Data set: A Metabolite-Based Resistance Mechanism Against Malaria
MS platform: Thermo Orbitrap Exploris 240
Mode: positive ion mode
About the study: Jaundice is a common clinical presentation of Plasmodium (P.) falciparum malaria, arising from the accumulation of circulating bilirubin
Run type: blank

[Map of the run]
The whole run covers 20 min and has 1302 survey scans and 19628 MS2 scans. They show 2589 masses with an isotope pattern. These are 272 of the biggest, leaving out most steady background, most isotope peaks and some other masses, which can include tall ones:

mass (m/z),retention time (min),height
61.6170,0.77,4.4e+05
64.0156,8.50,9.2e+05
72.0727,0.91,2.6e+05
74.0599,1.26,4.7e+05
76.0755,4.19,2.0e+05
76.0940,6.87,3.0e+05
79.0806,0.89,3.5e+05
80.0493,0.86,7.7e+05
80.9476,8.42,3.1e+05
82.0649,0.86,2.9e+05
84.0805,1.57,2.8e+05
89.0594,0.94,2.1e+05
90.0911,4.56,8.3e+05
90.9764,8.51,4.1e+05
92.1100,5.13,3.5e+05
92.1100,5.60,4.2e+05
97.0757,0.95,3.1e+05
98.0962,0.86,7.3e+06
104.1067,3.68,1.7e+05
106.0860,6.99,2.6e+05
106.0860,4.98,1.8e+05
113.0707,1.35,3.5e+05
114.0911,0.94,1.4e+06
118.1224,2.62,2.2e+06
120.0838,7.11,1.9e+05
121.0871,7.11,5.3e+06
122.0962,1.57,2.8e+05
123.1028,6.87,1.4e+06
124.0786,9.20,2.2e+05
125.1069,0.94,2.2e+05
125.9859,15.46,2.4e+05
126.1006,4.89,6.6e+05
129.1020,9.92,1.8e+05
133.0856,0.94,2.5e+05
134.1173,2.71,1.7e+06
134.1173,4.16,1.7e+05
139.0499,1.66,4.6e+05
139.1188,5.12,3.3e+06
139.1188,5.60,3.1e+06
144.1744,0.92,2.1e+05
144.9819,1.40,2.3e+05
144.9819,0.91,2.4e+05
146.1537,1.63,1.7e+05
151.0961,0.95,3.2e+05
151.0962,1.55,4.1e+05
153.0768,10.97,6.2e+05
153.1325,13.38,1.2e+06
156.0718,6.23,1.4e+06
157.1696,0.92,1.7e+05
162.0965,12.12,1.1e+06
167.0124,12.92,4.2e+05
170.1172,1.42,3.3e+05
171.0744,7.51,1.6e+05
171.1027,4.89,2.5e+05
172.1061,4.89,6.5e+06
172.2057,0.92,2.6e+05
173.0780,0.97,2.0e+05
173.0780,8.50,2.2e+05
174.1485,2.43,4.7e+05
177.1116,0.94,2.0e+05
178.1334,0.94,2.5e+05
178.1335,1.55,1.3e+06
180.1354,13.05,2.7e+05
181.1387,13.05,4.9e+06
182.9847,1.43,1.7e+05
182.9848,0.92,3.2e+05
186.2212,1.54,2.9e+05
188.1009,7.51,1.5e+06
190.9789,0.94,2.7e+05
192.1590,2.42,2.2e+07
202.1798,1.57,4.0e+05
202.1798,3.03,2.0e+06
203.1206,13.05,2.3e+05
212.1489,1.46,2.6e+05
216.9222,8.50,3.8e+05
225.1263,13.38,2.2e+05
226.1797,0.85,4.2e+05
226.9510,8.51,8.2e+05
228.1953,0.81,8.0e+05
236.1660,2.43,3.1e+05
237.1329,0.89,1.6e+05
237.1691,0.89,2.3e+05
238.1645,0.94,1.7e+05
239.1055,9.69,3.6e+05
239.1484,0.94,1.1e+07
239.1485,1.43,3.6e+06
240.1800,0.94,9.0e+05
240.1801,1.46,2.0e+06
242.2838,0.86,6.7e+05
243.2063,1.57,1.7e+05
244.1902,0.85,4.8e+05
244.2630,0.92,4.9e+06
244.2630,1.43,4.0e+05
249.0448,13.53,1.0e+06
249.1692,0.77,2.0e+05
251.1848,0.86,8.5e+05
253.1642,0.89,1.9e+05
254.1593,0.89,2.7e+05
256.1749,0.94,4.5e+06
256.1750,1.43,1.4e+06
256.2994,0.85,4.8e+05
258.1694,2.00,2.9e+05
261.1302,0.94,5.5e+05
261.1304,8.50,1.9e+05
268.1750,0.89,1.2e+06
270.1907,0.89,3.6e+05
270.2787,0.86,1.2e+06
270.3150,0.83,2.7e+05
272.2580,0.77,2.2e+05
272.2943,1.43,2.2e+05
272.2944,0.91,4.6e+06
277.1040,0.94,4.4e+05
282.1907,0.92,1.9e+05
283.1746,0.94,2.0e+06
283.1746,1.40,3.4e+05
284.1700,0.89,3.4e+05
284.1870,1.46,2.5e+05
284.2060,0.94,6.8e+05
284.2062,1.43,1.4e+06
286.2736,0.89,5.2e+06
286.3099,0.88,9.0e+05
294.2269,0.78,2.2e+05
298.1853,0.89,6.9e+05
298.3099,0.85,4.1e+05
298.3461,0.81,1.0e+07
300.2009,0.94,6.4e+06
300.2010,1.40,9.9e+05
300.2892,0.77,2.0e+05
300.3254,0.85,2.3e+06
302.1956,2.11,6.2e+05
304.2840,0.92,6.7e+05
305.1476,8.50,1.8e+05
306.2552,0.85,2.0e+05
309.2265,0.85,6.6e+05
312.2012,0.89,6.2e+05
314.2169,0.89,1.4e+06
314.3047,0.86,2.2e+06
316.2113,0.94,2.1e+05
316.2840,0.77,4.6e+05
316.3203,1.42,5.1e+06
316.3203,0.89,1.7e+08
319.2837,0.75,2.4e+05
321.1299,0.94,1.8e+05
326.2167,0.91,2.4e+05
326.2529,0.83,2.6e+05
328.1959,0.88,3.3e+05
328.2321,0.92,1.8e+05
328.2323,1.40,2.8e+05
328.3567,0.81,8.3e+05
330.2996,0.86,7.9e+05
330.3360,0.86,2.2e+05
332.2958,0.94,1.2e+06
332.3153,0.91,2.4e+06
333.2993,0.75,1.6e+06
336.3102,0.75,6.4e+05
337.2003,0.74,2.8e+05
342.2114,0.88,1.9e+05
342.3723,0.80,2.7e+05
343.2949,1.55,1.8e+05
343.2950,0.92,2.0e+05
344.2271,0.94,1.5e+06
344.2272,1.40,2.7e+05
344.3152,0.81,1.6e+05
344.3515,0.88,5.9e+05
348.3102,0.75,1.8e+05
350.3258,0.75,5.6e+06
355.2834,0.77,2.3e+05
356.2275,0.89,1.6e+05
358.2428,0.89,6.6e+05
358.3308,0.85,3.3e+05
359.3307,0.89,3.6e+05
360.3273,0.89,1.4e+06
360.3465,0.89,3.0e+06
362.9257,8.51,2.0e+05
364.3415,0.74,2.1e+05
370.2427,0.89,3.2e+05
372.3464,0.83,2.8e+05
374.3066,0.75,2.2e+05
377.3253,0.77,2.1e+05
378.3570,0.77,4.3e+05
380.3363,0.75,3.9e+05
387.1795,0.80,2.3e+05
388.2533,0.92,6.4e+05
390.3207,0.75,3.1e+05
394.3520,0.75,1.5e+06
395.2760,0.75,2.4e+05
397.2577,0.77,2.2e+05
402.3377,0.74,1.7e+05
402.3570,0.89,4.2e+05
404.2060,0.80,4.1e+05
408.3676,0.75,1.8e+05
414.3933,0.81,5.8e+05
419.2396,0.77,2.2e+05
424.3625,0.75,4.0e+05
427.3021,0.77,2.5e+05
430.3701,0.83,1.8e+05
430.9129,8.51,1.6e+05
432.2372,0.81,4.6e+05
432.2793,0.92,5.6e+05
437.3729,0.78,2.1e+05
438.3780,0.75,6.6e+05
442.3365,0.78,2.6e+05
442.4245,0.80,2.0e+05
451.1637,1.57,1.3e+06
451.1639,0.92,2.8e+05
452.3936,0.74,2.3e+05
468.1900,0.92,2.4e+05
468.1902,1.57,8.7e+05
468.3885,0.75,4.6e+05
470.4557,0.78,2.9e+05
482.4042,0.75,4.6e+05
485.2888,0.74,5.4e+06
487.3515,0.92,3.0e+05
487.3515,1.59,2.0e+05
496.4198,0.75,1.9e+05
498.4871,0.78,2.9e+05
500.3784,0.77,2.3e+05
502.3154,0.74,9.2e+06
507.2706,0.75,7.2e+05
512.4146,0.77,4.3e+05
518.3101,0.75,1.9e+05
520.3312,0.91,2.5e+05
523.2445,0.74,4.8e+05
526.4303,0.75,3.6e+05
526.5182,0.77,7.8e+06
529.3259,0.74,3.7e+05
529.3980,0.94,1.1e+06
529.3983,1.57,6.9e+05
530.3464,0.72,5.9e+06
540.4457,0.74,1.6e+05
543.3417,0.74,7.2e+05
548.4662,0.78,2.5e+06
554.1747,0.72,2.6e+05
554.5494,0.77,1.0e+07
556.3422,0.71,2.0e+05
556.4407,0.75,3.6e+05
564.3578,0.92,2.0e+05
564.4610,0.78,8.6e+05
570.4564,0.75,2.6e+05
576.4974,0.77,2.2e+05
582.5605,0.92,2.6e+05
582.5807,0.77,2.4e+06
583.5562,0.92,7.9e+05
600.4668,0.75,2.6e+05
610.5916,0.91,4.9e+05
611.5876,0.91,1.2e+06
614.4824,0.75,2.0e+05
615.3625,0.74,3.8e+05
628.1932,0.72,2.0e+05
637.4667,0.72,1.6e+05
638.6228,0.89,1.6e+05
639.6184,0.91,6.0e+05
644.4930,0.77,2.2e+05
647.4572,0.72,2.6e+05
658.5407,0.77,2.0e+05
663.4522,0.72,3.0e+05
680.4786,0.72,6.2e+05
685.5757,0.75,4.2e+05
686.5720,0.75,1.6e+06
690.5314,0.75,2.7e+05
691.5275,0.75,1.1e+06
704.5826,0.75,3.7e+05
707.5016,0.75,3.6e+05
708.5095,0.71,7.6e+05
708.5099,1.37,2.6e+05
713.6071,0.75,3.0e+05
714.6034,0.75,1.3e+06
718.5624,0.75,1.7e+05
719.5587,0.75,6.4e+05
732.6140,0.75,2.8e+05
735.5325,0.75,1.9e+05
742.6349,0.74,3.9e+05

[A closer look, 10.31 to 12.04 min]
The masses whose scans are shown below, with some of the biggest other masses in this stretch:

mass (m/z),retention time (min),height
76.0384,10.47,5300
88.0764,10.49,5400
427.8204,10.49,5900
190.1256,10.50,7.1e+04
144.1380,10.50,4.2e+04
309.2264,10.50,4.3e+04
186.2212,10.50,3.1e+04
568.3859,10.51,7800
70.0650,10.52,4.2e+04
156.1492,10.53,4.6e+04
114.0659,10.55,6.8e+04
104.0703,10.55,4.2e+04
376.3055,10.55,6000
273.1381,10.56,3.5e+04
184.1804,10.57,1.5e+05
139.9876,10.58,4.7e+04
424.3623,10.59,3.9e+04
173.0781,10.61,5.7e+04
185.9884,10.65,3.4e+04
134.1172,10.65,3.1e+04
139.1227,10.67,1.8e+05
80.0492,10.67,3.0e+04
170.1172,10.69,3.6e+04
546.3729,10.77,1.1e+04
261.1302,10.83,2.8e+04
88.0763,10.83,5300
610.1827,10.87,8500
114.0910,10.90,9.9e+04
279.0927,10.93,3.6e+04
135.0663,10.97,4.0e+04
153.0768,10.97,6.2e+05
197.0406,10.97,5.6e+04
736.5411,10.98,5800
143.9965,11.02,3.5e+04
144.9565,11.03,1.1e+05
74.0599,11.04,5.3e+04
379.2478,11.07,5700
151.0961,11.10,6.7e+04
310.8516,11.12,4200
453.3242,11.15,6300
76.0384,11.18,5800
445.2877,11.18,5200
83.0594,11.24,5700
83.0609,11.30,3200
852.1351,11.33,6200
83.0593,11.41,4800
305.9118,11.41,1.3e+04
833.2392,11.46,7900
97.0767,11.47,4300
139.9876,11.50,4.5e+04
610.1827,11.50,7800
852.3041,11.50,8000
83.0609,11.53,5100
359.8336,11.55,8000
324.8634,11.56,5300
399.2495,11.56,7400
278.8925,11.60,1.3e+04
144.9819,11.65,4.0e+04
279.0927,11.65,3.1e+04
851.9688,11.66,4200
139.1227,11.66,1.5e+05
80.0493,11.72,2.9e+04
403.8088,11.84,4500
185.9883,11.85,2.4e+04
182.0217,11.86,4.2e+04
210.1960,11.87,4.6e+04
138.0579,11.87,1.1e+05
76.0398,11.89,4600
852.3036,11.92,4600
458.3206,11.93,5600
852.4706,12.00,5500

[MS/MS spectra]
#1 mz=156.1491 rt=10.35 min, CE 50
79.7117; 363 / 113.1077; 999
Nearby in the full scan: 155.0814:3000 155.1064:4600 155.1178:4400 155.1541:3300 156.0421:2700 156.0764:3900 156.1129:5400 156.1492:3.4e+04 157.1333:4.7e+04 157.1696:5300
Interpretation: Likely formula C8H17N3 ([M+H]+, ion C8H18N3+). This scan alone may not settle the call. Estimated probability 0.85.
Ranked candidates for C8H17N3 [M+H]+: 1-Ethyl-3-(3-dimethylaminopropyl)carbodiimide, CCN=C=NCCCN(C)C (10%); something else (90%)
Fragment ions: 113.1077 C6H13N2+ (loss of C2H5N)

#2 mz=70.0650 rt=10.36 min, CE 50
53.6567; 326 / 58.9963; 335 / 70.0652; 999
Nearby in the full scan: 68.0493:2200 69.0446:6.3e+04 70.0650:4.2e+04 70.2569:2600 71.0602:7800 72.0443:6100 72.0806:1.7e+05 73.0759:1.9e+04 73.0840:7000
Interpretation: Best ion formula, uncertain: C4H8N+. Possibly formed in the source.

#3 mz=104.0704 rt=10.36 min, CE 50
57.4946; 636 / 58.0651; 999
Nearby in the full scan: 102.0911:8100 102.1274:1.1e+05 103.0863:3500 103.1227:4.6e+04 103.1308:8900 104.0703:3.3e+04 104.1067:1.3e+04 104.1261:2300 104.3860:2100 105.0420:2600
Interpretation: Ion formula C4H10NO2+; adduct and structure open. This scan alone may not settle the call. Estimated probability 0.98.
Ranked candidates for C4H9NO2 [M+H]+: Dimethylglycine, CN(C)CC(=O)O (6%); N-Ethylglycine, CCNCC(=O)O (5%); 2-aminobutyric acid, CCC(N)C(=O)O (3%); something else (86%)
Fragment ions: 58.0651 C3H8N+ (loss of CH2O2)

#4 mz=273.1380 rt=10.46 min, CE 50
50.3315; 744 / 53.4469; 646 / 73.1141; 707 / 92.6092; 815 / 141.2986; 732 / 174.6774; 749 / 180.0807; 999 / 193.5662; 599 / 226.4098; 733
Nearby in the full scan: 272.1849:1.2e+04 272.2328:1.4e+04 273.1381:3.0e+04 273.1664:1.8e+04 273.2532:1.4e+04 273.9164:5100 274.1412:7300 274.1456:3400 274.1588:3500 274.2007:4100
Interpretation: Ion formula C19H17N2+; adduct and structure open. This scan alone may not settle the call. Much of the strong signal is not assigned to this ion. The spectrum may be mixed.

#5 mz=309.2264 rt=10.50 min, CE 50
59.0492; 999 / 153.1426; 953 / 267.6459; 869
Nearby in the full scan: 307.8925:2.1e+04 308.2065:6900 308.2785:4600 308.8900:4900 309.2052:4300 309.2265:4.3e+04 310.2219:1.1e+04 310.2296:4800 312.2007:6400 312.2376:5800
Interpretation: Best ion formula, uncertain: C15H33O6+. This scan alone may not settle the call. Much of the strong signal is not assigned to this ion.

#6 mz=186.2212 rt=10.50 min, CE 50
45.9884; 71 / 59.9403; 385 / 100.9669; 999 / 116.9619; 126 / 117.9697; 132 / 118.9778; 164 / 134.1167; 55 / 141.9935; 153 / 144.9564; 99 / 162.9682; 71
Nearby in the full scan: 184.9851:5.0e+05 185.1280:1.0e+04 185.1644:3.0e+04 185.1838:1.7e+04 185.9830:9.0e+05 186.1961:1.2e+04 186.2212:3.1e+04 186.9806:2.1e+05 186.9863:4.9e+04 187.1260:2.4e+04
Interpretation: Best ion formula, uncertain: C12H28N+. The call may need more than this one scan. Much of the strong signal is not assigned to this ion. The spectrum may be mixed.

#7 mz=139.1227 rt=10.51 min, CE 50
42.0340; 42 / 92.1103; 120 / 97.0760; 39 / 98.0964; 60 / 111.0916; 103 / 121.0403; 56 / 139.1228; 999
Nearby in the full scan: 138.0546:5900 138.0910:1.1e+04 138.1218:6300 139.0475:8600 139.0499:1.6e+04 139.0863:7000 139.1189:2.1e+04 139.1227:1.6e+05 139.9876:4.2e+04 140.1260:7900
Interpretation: Ion formula C8H15N2+; adduct and structure open. Estimated probability 0.94.
Fragment ions: 139.1228 precursor; 111.0916 C6H11N2+ (loss of C2H4); 98.0964 C6H12N+ (loss of C2H3N); 97.0760 C5H9N2+ (loss of C3H6); 42.0340 C2H4N+ (loss of C6H11N)

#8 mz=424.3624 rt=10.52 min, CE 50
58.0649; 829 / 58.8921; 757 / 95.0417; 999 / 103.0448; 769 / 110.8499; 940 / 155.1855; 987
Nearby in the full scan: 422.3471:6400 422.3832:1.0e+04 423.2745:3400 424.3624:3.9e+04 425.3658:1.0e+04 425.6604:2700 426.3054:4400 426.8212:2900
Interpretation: Best ion formula, uncertain: C22H50NO6+. This scan alone may not settle the call. Much of the strong signal is not assigned to this ion.

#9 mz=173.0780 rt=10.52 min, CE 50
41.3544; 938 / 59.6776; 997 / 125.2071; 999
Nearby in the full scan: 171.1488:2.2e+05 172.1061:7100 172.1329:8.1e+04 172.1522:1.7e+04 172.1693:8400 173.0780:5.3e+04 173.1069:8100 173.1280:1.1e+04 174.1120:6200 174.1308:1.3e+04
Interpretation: Ion formula C6H14NaO4+; adduct and structure open. Another ion of the same compound would help confirm this. Much of the strong signal is not assigned to this ion.

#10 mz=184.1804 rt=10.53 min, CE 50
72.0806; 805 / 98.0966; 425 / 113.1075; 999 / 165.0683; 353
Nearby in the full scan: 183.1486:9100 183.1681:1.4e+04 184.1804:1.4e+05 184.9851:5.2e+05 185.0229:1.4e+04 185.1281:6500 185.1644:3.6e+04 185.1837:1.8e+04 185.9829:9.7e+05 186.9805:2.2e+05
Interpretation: Likely formula C10H21N3 ([M+H]+, ion C10H22N3+). Estimated probability 0.78.
Fragment ions: 113.1075 C6H13N2+ (loss of C4H9N); 98.0966 C6H12N+ (loss of C4H10N2); 72.0806 C4H10N+ (loss of C6H12N2)

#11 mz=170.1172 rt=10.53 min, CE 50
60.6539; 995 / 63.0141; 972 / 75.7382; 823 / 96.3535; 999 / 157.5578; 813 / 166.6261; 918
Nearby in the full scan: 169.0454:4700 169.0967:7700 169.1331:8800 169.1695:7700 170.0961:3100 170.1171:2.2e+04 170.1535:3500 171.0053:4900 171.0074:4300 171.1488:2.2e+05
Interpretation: Best ion formula, uncertain: C9H16NO2+. This scan alone may not settle the call. Much of the strong signal is not assigned to this ion.

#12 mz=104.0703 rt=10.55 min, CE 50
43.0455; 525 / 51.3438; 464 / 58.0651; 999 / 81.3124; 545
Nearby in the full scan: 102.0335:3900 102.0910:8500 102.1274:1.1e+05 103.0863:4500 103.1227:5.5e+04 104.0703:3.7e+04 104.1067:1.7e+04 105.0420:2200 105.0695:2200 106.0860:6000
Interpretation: Ion formula C4H10NO2+; adduct and structure open. This scan alone may not settle the call.

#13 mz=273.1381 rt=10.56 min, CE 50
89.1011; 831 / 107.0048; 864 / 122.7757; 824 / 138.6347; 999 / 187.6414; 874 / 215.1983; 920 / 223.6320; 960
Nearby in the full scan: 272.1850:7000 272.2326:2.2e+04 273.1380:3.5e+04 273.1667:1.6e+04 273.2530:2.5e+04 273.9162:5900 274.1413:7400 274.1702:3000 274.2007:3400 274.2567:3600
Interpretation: Ion formula C19H17N2+; adduct and structure open. This scan alone may not settle the call. Much of the strong signal is not assigned to this ion. The spectrum may be mixed.

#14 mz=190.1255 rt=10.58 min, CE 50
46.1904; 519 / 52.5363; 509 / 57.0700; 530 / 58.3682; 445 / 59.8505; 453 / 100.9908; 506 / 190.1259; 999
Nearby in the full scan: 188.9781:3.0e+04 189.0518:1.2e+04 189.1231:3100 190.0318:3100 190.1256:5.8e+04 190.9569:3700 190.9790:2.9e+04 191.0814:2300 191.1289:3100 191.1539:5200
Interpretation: Ion formula C9H20NOS+; adduct and structure open. This scan alone may not settle the call. Much of the strong signal is not assigned to this ion.

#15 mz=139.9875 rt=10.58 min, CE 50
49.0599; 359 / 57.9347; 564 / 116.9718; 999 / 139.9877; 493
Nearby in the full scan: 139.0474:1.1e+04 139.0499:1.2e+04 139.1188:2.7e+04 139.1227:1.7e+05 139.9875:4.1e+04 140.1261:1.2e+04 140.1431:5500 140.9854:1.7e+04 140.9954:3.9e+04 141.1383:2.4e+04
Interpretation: Reads as inorganic or metal-containing ion. This scan alone may not settle the call. Estimated probability 0.78.

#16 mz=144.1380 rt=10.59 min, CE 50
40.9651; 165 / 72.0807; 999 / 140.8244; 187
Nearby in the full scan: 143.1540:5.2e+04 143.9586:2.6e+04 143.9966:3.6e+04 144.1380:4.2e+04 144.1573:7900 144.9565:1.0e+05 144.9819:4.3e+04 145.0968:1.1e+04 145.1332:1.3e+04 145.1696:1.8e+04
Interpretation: Ion formula C8H18NO+; adduct and structure open. Estimated probability 0.99.
Fragment ions: 72.0807 C4H10N+ (loss of C4H8O)

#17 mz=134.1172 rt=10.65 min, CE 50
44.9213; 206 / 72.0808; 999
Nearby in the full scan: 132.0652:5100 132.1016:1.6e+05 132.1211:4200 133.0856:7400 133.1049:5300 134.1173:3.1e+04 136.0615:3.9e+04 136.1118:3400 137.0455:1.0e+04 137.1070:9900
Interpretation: Likely formula C6H15NO2 ([M+H]+, ion C6H16NO2+). This scan alone may not settle the call. Estimated probability 0.84.
Ranked candidates for C6H15NO2 [M+H]+: 2-(2-(Dimethylamino)ethoxy)ethanol, CN(C)CCOCCO (14%); something else (86%)
Fragment ions: 72.0808 C4H10N+ (loss of C2H6O2)

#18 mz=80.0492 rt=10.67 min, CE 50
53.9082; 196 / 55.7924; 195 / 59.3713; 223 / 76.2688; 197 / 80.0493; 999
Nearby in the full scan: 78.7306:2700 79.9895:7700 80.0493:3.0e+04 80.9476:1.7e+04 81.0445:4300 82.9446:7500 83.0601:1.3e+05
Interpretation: Ion formula C5H6N+; adduct and structure open. Possibly formed in the source.

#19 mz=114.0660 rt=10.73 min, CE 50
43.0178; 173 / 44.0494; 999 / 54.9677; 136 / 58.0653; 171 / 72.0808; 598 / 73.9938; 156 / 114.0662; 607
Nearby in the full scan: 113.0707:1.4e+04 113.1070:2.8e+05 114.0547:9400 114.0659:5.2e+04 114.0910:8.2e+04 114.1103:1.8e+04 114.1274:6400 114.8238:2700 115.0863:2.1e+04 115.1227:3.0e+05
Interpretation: Not annotated. The spectrum may be mixed.

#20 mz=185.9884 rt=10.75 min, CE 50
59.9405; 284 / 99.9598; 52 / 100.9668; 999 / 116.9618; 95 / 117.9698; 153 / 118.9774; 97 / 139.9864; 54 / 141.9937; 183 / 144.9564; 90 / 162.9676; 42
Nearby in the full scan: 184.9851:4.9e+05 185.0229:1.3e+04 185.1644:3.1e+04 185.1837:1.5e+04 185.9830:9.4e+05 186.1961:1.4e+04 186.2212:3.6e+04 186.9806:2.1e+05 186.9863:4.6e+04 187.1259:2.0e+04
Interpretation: Reads as inorganic or metal-containing ion. Estimated probability 0.80. The spectrum may be mixed.

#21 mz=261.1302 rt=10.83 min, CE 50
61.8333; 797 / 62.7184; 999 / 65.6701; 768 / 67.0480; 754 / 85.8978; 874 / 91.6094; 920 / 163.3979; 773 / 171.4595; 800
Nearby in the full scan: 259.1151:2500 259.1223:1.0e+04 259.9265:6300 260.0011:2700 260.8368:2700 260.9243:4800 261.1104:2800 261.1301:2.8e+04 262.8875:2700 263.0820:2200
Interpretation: Best ion formula, uncertain: C10H22NaO6+. Another ion of the same compound would help confirm this. Much of the strong signal is not assigned to this ion.

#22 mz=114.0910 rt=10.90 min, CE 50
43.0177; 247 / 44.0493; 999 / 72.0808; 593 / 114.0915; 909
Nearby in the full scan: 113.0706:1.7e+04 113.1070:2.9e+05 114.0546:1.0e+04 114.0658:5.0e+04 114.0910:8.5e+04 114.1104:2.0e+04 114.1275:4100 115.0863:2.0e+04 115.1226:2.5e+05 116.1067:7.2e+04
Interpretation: Best ion formula, uncertain: C6H12NO+. Estimated probability 0.69.
Fragment ions: 114.0915 precursor; 72.0808 C4H10N+ (loss of C2H2O); 44.0493 C2H6N+ (loss of C4H6O); 43.0177 C2H3O+ (loss of C4H9N)

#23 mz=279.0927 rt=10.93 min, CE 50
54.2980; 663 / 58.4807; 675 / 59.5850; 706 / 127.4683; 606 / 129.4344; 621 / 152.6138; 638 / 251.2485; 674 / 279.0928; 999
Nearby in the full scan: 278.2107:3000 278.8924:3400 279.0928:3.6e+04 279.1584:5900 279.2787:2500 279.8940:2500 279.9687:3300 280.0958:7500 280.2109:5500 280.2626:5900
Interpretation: Best ion formula, uncertain: C18H16OP+. This scan alone may not settle the call. Much of the strong signal is not assigned to this ion.

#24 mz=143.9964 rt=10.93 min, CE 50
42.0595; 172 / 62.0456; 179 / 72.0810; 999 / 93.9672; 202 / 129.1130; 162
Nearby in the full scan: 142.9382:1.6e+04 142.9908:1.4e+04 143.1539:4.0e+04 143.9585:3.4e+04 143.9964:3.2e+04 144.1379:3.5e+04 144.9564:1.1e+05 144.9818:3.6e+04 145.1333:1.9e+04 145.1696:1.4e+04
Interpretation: Unknown. The spectrum may be mixed.

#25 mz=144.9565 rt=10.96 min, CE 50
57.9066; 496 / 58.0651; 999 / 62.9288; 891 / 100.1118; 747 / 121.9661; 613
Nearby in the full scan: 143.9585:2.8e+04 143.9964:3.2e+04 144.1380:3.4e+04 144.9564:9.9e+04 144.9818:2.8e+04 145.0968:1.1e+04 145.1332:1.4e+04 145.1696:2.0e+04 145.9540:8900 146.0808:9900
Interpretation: Reads as inorganic or metal-containing ion. Estimated probability 0.80.

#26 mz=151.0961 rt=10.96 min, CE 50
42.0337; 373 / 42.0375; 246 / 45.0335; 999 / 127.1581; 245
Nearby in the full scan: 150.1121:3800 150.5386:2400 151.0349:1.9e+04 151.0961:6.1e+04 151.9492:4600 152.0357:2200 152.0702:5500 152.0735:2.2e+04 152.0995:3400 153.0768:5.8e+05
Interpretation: Ion formula C6H15O4+; adduct and structure open. Estimated probability 0.91.
Ranked candidates for C6H14O4 [M+H]+: Triethylene glycol, OCCOCCOCCO (29%); something else (71%)
Fragment ions: 45.0335 C2H5O+ (loss of C4H10O3)

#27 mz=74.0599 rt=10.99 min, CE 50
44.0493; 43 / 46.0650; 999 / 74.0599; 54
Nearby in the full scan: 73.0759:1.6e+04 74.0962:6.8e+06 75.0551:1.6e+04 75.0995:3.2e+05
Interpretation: Likely formula C3H7NO ([M+H]+, ion C3H8NO+). Estimated probability 0.99. Class: Carboxylic acids and derivatives. The spectrum may be mixed.
Ranked candidates for C3H7NO [M+H]+: Dimethylformamide, CN(C)C=O (49%); N-Methylacetamide, CNC(C)=O (3%); something else (48%)
Fragment ions: 74.0599 precursor; 46.0650 C2H8N+ (loss of CO); 44.0493 C2H6N+ (loss of CH2O)

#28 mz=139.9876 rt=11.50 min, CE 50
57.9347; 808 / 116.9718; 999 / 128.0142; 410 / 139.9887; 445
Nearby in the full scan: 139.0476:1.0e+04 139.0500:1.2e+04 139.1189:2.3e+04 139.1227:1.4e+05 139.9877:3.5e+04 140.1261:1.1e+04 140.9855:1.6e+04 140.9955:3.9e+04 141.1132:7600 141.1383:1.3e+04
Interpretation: Reads as inorganic or metal-containing ion. This scan alone may not settle the call. Estimated probability 0.78.

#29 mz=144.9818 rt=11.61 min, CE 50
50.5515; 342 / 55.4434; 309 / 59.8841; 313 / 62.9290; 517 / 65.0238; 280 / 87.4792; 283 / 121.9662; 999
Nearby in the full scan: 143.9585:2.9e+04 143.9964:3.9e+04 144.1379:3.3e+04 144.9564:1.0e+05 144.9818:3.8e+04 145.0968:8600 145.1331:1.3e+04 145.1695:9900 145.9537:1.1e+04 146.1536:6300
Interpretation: Reads as inorganic or metal-containing ion. This scan alone may not settle the call. Estimated probability 0.78. The spectrum may be mixed.

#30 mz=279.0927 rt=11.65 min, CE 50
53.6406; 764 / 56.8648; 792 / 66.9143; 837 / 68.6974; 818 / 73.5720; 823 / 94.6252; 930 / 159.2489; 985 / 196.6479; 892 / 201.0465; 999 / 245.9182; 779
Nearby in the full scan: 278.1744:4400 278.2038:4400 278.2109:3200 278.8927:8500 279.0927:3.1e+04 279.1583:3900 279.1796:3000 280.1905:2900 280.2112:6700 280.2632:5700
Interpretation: [M+H]+ of C18H15OP; a weak lead is Triphenylphosphine oxide, O=P(c1ccccc1)(c1ccccc1)c1ccccc1 or something close to it. Much of the strong signal is not assigned to this ion.

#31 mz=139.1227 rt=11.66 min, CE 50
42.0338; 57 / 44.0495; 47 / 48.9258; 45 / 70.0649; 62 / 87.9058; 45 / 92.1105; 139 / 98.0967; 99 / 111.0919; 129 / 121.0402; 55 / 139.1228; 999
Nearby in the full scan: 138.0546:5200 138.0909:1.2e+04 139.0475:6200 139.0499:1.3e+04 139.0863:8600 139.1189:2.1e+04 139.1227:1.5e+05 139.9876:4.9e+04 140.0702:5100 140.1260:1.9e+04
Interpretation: Ion formula C8H15N2+; adduct and structure open. Estimated probability 0.99.
Fragment ions: 139.1228 precursor; 111.0919 C6H11N2+ (loss of C2H4); 98.0967 C6H12N+ (loss of C2H3N); 70.0649 C4H8N+ (loss of C4H7N); 44.0495 C2H6N+ (loss of C6H9N); 42.0338 C2H4N+ (loss of C6H11N)

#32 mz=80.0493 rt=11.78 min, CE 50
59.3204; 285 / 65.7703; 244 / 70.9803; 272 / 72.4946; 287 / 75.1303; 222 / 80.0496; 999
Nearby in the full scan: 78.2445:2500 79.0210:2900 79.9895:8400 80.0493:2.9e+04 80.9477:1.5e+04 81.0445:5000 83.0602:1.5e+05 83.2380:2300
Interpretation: Best ion formula, uncertain: C5H6N+. Possibly formed in the source. Much of the strong signal is not assigned to this ion.

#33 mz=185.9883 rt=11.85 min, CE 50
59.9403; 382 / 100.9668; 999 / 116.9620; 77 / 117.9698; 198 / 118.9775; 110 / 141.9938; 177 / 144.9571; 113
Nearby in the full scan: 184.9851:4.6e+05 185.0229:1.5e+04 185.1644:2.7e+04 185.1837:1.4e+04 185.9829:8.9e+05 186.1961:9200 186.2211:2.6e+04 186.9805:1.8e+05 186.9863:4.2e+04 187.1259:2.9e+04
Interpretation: Reads as inorganic or metal-containing ion. Estimated probability 0.80. The spectrum may be mixed.

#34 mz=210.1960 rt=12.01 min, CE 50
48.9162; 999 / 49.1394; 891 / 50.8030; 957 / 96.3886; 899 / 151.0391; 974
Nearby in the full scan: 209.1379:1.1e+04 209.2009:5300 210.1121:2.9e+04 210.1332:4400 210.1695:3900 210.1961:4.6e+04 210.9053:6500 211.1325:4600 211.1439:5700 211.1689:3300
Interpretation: Best ion formula, uncertain: C12H24N3+. This scan alone may not settle the call. Much of the strong signal is not assigned to this ion.

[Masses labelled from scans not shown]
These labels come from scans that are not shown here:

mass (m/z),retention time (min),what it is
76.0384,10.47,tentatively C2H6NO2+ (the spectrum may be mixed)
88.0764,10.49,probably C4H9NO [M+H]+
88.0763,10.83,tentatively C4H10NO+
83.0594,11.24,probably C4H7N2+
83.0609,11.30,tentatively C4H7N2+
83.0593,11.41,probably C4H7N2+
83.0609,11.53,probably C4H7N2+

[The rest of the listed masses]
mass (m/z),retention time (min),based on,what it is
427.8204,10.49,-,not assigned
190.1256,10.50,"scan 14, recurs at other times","probably C9H20NOS+ (the spectrum may be mixed) (perhaps background, or a peak's tail)"
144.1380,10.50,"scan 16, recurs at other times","C8H18NO+ (perhaps background, or a peak's tail)"
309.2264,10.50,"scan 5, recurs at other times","tentatively C15H33O6+ (the spectrum may be mixed) (perhaps background, or a peak's tail)"
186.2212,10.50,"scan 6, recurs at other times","tentatively C12H28N+ (the spectrum may be mixed) (perhaps background, or a peak's tail)"
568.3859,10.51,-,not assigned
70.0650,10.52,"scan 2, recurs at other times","tentatively C4H8N+ (perhaps background, or a peak's tail)"
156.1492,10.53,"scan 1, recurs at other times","probably C8H17N3 [M+H]+ (perhaps background, or a peak's tail)"
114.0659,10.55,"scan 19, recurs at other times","not assigned (perhaps background, or a peak's tail)"
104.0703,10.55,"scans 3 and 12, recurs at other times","probably C4H10NO2+ (perhaps background, or a peak's tail)"
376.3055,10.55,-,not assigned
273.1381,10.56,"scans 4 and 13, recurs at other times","probably C19H17N2+ (the spectrum may be mixed) (perhaps background, or a peak's tail)"
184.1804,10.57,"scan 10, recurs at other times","probably C10H21N3 [M+H]+ (perhaps background, or a peak's tail)"
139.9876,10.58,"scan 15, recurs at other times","probably an inorganic or metal-containing ion (perhaps background, or a peak's tail)"
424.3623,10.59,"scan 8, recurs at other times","tentatively C22H50NO6+ (the spectrum may be mixed) (perhaps background, or a peak's tail)"
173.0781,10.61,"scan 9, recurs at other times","probably C6H14NaO4+ (the spectrum may be mixed) (perhaps background, or a peak's tail)"
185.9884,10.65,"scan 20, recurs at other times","probably an inorganic or metal-containing ion (perhaps background, or a peak's tail)"
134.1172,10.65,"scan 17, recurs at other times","probably C6H15NO2 [M+H]+ (perhaps background, or a peak's tail)"
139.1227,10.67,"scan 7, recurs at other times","C8H15N2+ (perhaps background, or a peak's tail)"
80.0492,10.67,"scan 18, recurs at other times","probably C5H6N+ (perhaps background, or a peak's tail)"
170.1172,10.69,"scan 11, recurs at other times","tentatively C9H16NO2+ (the spectrum may be mixed) (perhaps background, or a peak's tail)"
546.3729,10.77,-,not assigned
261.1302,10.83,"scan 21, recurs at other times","tentatively C10H22NaO6+ (the spectrum may be mixed) (perhaps background, or a peak's tail)"
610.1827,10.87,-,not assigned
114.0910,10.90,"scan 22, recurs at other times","tentatively C6H12NO+ (perhaps background, or a peak's tail)"
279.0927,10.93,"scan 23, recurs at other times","tentatively C18H16OP+ (the spectrum may be mixed) (perhaps background, or a peak's tail)"
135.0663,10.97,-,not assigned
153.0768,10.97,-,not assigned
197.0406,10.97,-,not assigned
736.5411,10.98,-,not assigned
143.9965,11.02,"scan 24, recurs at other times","not assigned (perhaps background, or a peak's tail)"
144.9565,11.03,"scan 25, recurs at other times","probably an inorganic or metal-containing ion (perhaps background, or a peak's tail)"
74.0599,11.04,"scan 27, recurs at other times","probably C3H7NO [M+H]+ (the spectrum may be mixed) (perhaps background, or a peak's tail)"
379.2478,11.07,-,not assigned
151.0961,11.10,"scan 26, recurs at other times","C6H15O4+ (perhaps background, or a peak's tail)"
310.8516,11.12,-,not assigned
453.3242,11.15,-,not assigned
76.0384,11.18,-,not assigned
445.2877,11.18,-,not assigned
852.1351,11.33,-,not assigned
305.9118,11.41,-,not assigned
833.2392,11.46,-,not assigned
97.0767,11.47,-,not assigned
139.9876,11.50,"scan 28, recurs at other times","probably an inorganic or metal-containing ion (perhaps background, or a peak's tail)"
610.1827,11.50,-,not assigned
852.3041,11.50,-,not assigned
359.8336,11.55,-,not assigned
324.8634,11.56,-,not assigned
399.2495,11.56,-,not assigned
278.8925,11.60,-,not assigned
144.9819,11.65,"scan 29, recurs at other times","probably an inorganic or metal-containing ion (perhaps background, or a peak's tail)"
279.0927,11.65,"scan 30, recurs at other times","tentatively Triphenylphosphine oxide or an isomer, C18H15OP [M+H]+ (the spectrum may be mixed), usually a lab contaminant (perhaps background, or a peak's tail)"
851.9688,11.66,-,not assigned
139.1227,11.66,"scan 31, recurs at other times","C8H15N2+ (perhaps background, or a peak's tail)"
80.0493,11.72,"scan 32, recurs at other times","tentatively C5H6N+ (the spectrum may be mixed) (perhaps background, or a peak's tail)"
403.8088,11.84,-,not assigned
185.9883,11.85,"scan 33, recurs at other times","probably an inorganic or metal-containing ion (perhaps background, or a peak's tail)"
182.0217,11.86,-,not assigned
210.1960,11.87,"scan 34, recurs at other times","tentatively C12H24N3+ (the spectrum may be mixed) (perhaps background, or a peak's tail)"
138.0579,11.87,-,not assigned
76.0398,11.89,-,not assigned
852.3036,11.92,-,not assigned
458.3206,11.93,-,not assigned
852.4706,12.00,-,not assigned